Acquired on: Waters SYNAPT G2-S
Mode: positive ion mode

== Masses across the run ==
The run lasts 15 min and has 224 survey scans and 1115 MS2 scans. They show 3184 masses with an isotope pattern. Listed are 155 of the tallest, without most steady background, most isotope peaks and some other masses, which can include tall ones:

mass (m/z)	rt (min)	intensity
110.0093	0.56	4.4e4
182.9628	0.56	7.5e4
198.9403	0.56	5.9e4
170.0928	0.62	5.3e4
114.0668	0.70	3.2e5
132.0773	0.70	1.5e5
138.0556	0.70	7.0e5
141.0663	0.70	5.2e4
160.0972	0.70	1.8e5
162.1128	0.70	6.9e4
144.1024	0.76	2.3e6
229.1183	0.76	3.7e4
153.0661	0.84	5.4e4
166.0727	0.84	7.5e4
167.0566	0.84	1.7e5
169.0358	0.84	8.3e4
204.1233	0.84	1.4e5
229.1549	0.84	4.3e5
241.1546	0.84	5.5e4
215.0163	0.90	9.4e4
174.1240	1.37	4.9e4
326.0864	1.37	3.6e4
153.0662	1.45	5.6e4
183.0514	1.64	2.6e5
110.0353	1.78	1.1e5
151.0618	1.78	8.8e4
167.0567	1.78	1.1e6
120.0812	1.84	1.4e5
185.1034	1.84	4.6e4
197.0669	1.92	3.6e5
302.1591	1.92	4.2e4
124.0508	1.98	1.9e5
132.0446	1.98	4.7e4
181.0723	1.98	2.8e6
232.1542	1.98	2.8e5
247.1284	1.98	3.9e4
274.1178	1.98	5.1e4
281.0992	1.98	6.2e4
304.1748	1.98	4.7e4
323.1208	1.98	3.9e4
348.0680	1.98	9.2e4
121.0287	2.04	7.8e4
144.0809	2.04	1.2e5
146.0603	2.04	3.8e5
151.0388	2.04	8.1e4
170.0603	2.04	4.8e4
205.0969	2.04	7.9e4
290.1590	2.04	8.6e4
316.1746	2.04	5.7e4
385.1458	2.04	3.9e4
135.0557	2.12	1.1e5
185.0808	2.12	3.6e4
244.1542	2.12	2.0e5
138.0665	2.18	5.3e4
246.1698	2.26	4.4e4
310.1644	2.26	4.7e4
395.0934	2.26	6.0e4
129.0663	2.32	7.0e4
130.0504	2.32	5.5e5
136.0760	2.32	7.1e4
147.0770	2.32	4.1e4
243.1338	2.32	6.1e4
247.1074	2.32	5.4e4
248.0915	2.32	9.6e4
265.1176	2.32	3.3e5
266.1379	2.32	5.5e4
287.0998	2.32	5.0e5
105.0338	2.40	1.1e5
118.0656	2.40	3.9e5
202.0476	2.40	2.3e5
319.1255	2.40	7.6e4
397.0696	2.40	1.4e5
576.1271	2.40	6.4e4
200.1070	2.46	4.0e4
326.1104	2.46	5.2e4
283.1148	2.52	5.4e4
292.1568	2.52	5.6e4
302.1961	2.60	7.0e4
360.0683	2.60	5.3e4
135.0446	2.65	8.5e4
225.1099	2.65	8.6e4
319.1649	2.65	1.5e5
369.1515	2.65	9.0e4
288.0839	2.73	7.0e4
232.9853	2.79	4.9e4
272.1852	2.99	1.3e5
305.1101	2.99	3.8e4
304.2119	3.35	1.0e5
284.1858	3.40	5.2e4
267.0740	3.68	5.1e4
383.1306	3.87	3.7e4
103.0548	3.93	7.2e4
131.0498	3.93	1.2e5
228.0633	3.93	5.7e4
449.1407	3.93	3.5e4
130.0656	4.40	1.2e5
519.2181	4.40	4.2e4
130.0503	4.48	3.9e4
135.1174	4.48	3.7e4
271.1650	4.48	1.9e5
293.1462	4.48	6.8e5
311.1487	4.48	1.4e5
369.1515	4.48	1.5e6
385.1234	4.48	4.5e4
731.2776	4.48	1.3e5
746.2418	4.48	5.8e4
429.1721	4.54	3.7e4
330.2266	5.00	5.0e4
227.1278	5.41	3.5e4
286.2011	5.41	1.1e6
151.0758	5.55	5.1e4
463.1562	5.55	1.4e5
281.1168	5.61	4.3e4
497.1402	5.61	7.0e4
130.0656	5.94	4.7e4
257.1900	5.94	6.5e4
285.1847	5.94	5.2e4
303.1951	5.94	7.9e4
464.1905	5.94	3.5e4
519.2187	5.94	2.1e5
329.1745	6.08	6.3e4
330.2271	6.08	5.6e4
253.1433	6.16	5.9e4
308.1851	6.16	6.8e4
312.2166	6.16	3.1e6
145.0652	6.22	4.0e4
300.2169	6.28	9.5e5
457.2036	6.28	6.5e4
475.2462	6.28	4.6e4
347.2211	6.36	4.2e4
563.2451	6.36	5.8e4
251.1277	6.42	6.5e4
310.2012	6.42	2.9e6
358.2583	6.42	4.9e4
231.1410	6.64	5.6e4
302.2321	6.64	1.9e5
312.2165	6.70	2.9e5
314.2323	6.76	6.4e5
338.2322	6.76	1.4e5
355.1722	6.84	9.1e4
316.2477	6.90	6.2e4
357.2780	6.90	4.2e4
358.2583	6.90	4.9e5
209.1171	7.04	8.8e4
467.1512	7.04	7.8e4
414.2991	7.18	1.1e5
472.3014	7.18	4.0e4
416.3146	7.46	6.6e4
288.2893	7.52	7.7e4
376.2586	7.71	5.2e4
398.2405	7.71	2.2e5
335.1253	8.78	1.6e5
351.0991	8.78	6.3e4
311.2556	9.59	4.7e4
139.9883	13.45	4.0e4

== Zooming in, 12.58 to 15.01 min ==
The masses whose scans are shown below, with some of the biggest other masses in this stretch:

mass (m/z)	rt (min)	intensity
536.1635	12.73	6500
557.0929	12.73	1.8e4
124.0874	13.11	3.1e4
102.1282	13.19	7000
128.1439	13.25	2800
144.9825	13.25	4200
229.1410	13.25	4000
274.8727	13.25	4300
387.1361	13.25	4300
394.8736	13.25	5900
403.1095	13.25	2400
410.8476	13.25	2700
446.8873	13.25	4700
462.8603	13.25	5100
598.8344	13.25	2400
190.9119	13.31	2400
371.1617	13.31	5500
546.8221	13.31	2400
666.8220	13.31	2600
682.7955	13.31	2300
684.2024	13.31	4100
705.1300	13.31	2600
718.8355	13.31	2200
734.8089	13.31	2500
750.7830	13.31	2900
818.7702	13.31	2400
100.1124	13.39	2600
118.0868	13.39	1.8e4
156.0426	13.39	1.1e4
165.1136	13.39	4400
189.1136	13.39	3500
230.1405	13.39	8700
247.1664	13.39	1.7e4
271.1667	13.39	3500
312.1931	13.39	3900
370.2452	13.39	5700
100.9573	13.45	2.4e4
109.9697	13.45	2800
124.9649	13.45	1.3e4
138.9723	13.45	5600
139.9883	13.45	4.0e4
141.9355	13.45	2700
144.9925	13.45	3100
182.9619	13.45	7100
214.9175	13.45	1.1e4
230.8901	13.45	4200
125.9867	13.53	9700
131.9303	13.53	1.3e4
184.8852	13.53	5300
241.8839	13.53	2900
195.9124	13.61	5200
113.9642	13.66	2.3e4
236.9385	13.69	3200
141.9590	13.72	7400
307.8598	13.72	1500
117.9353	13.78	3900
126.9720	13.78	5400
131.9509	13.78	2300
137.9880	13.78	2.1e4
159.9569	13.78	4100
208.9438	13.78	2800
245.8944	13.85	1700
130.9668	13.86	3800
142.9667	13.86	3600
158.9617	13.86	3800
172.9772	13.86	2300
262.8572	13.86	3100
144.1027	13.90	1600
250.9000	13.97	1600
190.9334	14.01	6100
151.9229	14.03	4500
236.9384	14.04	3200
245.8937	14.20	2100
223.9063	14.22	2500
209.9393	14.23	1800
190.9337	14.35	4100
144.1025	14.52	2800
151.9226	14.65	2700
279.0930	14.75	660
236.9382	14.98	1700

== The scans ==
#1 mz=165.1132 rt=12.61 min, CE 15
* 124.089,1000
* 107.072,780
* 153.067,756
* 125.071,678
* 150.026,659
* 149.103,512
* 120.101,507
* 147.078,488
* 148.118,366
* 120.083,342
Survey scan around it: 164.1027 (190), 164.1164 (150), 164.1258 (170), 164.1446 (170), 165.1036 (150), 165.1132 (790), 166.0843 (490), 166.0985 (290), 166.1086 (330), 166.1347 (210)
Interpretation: Ion formula probably C8H13N4+. This scan alone may not settle the call. Some main peaks are unassigned, so the spectrum may be mixed. The spectrum may be mixed.

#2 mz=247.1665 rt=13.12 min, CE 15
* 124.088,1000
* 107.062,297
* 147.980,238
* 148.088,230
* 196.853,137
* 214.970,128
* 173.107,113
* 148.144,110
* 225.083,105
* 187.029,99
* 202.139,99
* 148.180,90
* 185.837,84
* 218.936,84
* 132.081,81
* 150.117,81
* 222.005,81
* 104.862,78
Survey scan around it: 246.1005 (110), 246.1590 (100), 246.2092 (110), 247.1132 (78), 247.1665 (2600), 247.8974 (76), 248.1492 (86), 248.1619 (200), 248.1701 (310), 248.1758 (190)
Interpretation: Composition C12H19N6+; not identified further. This scan alone may not settle the call. Confidence 0.97.
Annotated peaks: m/z 148.088 C8H10N3+ (C4H9N3 lost) | m/z 132.081 C9H10N+ (C3H9N5 lost) | m/z 124.088 C6H10N3+ (C6H9N3 lost)

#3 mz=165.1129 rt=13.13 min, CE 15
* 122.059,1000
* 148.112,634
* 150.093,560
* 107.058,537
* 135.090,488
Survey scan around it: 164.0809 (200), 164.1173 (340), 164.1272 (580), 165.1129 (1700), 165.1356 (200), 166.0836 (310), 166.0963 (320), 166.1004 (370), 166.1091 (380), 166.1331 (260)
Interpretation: Ion formula probably C8H13N4+. This scan alone may not settle the call. The spectrum may be mixed.

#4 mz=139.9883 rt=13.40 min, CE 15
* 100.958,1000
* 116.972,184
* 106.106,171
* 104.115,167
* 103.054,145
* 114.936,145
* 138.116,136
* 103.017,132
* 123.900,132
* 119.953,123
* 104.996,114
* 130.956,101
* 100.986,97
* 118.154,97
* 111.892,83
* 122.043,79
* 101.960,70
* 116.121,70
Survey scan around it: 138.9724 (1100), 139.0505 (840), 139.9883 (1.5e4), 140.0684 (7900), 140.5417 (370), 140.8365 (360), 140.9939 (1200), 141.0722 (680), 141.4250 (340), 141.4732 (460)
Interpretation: Likely inorganic or metal-containing ion. This scan alone may not settle the call. Confidence 0.78. The spectrum may be mixed.

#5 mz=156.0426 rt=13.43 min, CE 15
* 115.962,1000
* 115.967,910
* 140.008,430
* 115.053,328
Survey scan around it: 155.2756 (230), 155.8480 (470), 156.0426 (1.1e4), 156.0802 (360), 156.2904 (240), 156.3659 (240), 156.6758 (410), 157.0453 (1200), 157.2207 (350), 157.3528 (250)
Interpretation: Ion formula probably C5H11KNO2+. This ion alone may not settle the call. Some main peaks are unassigned, so the spectrum may be mixed.

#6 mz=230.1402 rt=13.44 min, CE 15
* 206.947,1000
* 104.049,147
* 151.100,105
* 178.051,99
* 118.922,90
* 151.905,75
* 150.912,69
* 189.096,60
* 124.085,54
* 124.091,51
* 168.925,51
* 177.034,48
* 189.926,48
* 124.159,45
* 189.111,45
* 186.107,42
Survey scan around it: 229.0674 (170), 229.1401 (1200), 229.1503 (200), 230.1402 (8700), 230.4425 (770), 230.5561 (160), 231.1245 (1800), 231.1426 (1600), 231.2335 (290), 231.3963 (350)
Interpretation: Ion formula probably C12H16N5+. This ion alone may not settle the call. Some main peaks are unassigned, so the spectrum may be mixed.

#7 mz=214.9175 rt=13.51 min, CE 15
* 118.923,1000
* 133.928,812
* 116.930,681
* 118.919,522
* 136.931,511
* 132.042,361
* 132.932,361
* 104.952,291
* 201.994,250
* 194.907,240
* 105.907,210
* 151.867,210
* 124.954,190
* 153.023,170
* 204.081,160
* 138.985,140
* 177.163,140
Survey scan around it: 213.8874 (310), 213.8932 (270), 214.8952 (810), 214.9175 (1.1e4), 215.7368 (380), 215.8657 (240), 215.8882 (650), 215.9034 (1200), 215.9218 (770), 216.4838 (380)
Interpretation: Likely inorganic or metal-containing ion. This scan alone may not settle the call. Confidence 0.78.

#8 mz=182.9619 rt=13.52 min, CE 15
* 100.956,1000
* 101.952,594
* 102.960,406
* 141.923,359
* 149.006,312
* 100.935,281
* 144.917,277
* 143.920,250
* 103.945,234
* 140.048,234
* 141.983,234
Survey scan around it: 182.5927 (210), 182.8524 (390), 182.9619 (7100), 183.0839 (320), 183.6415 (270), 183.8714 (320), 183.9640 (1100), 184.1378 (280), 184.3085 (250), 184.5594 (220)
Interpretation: Likely inorganic or metal-containing ion. This scan alone may not settle the call. Confidence 0.78.

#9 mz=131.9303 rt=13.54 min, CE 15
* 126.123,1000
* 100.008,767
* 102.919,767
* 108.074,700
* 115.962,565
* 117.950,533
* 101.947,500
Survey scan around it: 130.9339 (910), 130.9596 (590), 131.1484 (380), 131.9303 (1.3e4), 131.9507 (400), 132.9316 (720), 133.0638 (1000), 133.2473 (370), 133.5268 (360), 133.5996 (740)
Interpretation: Likely inorganic or metal-containing ion. This scan alone may not settle the call. Confidence 0.78.

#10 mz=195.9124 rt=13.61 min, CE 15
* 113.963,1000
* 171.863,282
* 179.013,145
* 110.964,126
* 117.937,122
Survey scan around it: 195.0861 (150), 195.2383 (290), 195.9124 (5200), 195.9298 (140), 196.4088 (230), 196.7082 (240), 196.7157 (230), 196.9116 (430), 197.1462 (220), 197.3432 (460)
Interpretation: Likely inorganic or metal-containing ion. This scan alone may not settle the call. Confidence 0.78.

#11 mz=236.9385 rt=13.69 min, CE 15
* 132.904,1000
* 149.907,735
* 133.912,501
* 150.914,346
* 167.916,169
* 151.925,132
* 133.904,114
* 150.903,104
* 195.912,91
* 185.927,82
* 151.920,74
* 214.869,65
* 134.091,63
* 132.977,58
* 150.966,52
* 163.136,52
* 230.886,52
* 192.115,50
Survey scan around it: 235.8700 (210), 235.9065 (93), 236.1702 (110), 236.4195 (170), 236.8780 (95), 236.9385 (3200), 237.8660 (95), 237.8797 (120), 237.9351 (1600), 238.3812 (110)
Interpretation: Likely inorganic or metal-containing ion. Confidence 0.80.

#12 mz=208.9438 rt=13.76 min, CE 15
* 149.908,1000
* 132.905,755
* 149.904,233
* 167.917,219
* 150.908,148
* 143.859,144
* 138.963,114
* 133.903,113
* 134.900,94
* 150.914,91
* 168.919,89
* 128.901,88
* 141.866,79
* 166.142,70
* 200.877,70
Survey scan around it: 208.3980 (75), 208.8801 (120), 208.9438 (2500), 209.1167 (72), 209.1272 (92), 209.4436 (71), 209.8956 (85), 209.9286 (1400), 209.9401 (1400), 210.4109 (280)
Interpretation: Likely inorganic or metal-containing ion. This scan alone may not settle the call. Confidence 0.78.

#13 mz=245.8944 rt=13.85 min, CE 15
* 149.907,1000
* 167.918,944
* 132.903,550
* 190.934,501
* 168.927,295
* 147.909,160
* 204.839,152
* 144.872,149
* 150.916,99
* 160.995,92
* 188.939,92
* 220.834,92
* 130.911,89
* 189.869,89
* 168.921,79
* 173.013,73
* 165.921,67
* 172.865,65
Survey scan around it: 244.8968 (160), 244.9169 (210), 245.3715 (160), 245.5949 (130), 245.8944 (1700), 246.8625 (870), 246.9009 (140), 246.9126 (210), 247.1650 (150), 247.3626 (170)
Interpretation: Likely inorganic or metal-containing ion. Confidence 0.80.

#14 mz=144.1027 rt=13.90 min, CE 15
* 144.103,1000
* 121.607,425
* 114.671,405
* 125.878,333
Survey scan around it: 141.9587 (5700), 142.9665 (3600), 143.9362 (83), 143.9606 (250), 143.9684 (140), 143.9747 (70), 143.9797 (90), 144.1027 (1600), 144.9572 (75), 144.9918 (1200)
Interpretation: Ion formula probably C7H14NO2+. This scan alone may not settle the call. Some main peaks are unassigned, so the spectrum may be mixed. The spectrum may be mixed.

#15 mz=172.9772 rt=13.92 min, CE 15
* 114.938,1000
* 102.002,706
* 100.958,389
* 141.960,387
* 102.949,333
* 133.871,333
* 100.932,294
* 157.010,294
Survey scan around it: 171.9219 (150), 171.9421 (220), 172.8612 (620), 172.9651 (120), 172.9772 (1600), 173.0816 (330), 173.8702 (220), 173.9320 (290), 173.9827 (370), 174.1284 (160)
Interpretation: Likely inorganic or metal-containing ion. This scan alone may not settle the call. Confidence 0.78. The spectrum may be mixed.

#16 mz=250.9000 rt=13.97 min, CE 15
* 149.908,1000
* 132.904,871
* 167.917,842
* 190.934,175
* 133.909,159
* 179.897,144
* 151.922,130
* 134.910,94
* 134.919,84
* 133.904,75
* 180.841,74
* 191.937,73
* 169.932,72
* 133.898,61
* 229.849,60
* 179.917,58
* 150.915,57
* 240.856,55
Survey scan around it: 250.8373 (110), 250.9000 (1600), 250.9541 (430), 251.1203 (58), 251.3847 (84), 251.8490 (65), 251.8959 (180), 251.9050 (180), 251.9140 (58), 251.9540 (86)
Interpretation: Likely inorganic or metal-containing ion. Confidence 0.80.

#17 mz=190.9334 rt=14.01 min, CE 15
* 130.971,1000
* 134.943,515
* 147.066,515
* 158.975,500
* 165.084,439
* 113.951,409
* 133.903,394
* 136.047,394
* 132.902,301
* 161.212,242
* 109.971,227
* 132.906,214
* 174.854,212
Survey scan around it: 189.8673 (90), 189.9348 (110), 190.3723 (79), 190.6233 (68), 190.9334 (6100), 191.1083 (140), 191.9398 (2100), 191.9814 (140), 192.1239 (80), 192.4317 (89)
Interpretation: Likely inorganic or metal-containing ion. This scan alone may not settle the call. Confidence 0.78.

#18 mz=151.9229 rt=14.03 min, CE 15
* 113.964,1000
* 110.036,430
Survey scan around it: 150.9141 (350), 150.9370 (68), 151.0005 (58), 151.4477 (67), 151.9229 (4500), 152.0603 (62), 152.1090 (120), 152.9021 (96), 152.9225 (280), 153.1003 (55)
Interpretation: Likely inorganic or metal-containing ion. This scan alone may not settle the call. Confidence 0.78.

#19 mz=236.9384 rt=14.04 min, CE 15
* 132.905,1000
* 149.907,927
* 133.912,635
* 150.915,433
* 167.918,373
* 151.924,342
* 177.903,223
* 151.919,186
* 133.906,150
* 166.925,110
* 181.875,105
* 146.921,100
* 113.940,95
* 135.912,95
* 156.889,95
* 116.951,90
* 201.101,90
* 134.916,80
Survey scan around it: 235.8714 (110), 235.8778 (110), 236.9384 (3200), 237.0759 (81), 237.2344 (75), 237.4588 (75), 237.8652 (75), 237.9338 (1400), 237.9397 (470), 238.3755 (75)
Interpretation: Likely inorganic or metal-containing ion. Confidence 0.80.

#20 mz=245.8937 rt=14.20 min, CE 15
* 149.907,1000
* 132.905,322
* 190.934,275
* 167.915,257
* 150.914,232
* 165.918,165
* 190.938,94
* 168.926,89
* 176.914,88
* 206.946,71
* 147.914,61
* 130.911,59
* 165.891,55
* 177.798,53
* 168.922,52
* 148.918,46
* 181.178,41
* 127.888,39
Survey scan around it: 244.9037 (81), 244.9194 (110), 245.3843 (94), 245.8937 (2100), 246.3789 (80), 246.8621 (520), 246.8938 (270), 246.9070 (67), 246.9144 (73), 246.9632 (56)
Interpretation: Likely inorganic or metal-containing ion. Confidence 0.80.

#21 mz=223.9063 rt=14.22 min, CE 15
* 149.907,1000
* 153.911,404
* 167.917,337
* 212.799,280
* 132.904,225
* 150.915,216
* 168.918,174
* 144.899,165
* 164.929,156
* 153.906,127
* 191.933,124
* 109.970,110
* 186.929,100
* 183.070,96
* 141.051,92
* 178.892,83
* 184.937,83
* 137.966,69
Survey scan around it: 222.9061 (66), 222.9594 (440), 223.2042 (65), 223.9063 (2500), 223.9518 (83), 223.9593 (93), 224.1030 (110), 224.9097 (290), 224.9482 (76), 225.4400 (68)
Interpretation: Likely inorganic or metal-containing ion. This scan alone may not settle the call. Confidence 0.78.

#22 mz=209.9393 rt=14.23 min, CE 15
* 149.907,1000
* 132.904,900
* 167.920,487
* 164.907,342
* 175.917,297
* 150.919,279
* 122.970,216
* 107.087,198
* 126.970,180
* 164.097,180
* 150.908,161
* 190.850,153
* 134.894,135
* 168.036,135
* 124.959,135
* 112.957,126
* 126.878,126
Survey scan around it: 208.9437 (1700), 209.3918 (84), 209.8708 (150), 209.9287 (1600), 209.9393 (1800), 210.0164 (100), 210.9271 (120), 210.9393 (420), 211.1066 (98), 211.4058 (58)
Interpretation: Likely inorganic or metal-containing ion. This scan alone may not settle the call. Confidence 0.78. The spectrum may be mixed.

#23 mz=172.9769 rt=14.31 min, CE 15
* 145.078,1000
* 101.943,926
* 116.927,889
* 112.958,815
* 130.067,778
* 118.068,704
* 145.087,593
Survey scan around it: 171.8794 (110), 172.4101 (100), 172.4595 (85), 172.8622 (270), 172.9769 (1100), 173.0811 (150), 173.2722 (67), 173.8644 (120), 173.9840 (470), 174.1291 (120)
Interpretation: Likely inorganic or metal-containing ion. This scan alone may not settle the call. Confidence 0.78. The spectrum may be mixed.

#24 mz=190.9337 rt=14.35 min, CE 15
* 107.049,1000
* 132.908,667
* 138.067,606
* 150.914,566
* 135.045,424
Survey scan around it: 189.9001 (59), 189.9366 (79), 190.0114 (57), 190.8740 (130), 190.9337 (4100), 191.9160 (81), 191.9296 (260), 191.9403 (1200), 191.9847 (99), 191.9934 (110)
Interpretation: Likely inorganic or metal-containing ion. This scan alone may not settle the call. Confidence 0.78.

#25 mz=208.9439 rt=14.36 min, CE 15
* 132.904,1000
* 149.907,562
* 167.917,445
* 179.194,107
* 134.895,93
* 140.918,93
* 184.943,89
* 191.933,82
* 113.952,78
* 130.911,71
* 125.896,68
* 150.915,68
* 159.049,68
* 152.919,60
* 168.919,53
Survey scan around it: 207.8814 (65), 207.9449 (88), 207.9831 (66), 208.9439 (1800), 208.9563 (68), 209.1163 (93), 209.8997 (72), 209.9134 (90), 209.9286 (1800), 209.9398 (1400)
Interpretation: Likely inorganic or metal-containing ion. This scan alone may not settle the call. Confidence 0.78.

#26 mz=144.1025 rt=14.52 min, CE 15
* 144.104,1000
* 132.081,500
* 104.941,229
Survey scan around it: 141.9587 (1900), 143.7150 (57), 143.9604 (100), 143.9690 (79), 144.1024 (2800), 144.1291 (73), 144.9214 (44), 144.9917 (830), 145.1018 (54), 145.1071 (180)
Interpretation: Ion formula probably C7H14NO2+. This scan alone may not settle the call.

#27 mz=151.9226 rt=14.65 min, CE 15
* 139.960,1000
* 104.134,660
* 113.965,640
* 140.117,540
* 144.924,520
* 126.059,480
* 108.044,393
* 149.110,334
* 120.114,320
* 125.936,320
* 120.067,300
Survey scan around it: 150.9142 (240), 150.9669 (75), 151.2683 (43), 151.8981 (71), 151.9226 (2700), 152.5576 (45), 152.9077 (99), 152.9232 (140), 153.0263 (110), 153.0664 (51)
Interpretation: Likely inorganic or metal-containing ion. This scan alone may not settle the call. Confidence 0.78.

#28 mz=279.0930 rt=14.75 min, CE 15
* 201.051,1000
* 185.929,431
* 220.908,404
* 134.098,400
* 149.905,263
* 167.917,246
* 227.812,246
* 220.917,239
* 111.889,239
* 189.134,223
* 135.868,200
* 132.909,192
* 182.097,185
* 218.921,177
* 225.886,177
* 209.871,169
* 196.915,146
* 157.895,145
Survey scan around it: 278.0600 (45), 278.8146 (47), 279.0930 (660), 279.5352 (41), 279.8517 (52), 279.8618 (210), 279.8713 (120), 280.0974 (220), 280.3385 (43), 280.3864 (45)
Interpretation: Ion formula probably C18H16OP+. Some main peaks are unassigned, so the spectrum may be mixed.

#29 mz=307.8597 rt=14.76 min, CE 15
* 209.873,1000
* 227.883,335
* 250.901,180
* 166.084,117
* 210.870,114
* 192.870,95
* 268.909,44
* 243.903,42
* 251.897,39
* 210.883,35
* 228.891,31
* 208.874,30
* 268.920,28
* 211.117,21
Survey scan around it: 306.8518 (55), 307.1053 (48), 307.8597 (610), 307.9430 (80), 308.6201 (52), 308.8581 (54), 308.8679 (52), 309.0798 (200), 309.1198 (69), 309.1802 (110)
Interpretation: Likely inorganic or metal-containing ion. This scan alone may not settle the call. Confidence 0.78.

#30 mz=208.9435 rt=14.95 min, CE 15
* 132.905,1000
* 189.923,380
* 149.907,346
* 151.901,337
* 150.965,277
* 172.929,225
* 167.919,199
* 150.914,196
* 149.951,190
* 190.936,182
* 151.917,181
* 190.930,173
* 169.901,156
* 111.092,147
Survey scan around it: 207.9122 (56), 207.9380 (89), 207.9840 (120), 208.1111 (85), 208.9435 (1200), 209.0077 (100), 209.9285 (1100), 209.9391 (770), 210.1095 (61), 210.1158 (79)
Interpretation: Likely inorganic or metal-containing ion. This scan alone may not settle the call. Confidence 0.78.

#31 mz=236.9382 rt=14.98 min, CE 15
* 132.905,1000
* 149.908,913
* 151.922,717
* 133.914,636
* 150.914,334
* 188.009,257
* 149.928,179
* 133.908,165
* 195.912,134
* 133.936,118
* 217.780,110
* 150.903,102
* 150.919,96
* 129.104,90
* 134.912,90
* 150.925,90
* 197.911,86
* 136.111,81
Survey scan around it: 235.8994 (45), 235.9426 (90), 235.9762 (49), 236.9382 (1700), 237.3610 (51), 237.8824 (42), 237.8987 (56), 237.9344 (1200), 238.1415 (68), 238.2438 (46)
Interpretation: Likely inorganic or metal-containing ion. Confidence 0.80.

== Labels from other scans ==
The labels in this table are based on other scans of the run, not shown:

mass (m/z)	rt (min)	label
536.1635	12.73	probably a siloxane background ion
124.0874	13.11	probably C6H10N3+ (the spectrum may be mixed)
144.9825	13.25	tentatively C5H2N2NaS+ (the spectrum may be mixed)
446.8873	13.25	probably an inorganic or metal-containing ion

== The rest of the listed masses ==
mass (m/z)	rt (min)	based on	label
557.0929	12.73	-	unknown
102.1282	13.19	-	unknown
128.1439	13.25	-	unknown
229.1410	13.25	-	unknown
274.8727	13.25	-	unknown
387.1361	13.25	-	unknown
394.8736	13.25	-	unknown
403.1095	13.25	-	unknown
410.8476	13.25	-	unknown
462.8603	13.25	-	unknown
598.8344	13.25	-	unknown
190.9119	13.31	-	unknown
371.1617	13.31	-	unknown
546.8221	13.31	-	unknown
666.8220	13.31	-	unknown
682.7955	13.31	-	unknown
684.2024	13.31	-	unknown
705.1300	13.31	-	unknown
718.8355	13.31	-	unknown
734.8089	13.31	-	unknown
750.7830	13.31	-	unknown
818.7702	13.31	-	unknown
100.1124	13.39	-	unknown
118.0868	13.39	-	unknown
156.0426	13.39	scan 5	tentatively C5H11KNO2+ (the spectrum may be mixed)
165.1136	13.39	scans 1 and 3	tentatively C8H13N4+ (the spectrum may be mixed)
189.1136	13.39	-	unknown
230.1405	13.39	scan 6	tentatively C12H16N5+ (the spectrum may be mixed)
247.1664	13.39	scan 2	probably C12H19N6+
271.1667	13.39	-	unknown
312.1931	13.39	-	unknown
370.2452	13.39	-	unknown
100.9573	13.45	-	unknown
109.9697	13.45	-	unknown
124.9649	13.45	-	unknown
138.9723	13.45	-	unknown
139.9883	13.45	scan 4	probably an inorganic or metal-containing ion
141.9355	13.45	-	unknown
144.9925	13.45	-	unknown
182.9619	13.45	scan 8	probably an inorganic or metal-containing ion
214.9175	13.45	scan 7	probably an inorganic or metal-containing ion
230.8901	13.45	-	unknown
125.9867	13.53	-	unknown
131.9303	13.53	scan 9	probably an inorganic or metal-containing ion
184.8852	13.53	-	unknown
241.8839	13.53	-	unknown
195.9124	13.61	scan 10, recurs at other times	probably an inorganic or metal-containing ion (perhaps background, or a peak's tail)
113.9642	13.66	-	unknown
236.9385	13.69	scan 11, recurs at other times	probably an inorganic or metal-containing ion (perhaps background, or a peak's tail)
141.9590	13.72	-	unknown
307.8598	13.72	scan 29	probably an inorganic or metal-containing ion
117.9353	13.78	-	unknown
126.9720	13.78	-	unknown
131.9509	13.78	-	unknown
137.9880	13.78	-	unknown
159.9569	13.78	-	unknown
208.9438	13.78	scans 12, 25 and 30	probably an inorganic or metal-containing ion
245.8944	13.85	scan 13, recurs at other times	probably an inorganic or metal-containing ion (perhaps background, or a peak's tail)
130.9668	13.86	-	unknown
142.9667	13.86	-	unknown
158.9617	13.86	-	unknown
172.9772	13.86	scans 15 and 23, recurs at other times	probably an inorganic or metal-containing ion (perhaps background, or a peak's tail)
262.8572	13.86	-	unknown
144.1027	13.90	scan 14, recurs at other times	tentatively C7H14NO2+ (the spectrum may be mixed) (perhaps background, or a peak's tail)
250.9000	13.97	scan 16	probably an inorganic or metal-containing ion
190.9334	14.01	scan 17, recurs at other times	probably an inorganic or metal-containing ion (perhaps background, or a peak's tail)
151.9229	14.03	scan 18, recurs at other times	probably an inorganic or metal-containing ion (perhaps background, or a peak's tail)
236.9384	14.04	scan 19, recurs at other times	probably an inorganic or metal-containing ion (perhaps background, or a peak's tail)
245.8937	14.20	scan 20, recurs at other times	probably an inorganic or metal-containing ion (perhaps background, or a peak's tail)
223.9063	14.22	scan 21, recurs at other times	probably an inorganic or metal-containing ion (perhaps background, or a peak's tail)
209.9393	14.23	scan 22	probably an inorganic or metal-containing ion
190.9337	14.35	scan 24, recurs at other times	probably an inorganic or metal-containing ion (perhaps background, or a peak's tail)
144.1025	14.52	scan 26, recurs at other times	tentatively C7H14NO2+ (perhaps background, or a peak's tail)
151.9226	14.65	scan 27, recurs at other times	probably an inorganic or metal-containing ion (perhaps background, or a peak's tail)
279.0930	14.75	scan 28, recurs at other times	tentatively C18H16OP+ (the spectrum may be mixed) (perhaps background, or a peak's tail)
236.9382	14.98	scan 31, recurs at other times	probably an inorganic or metal-containing ion (perhaps background, or a peak's tail)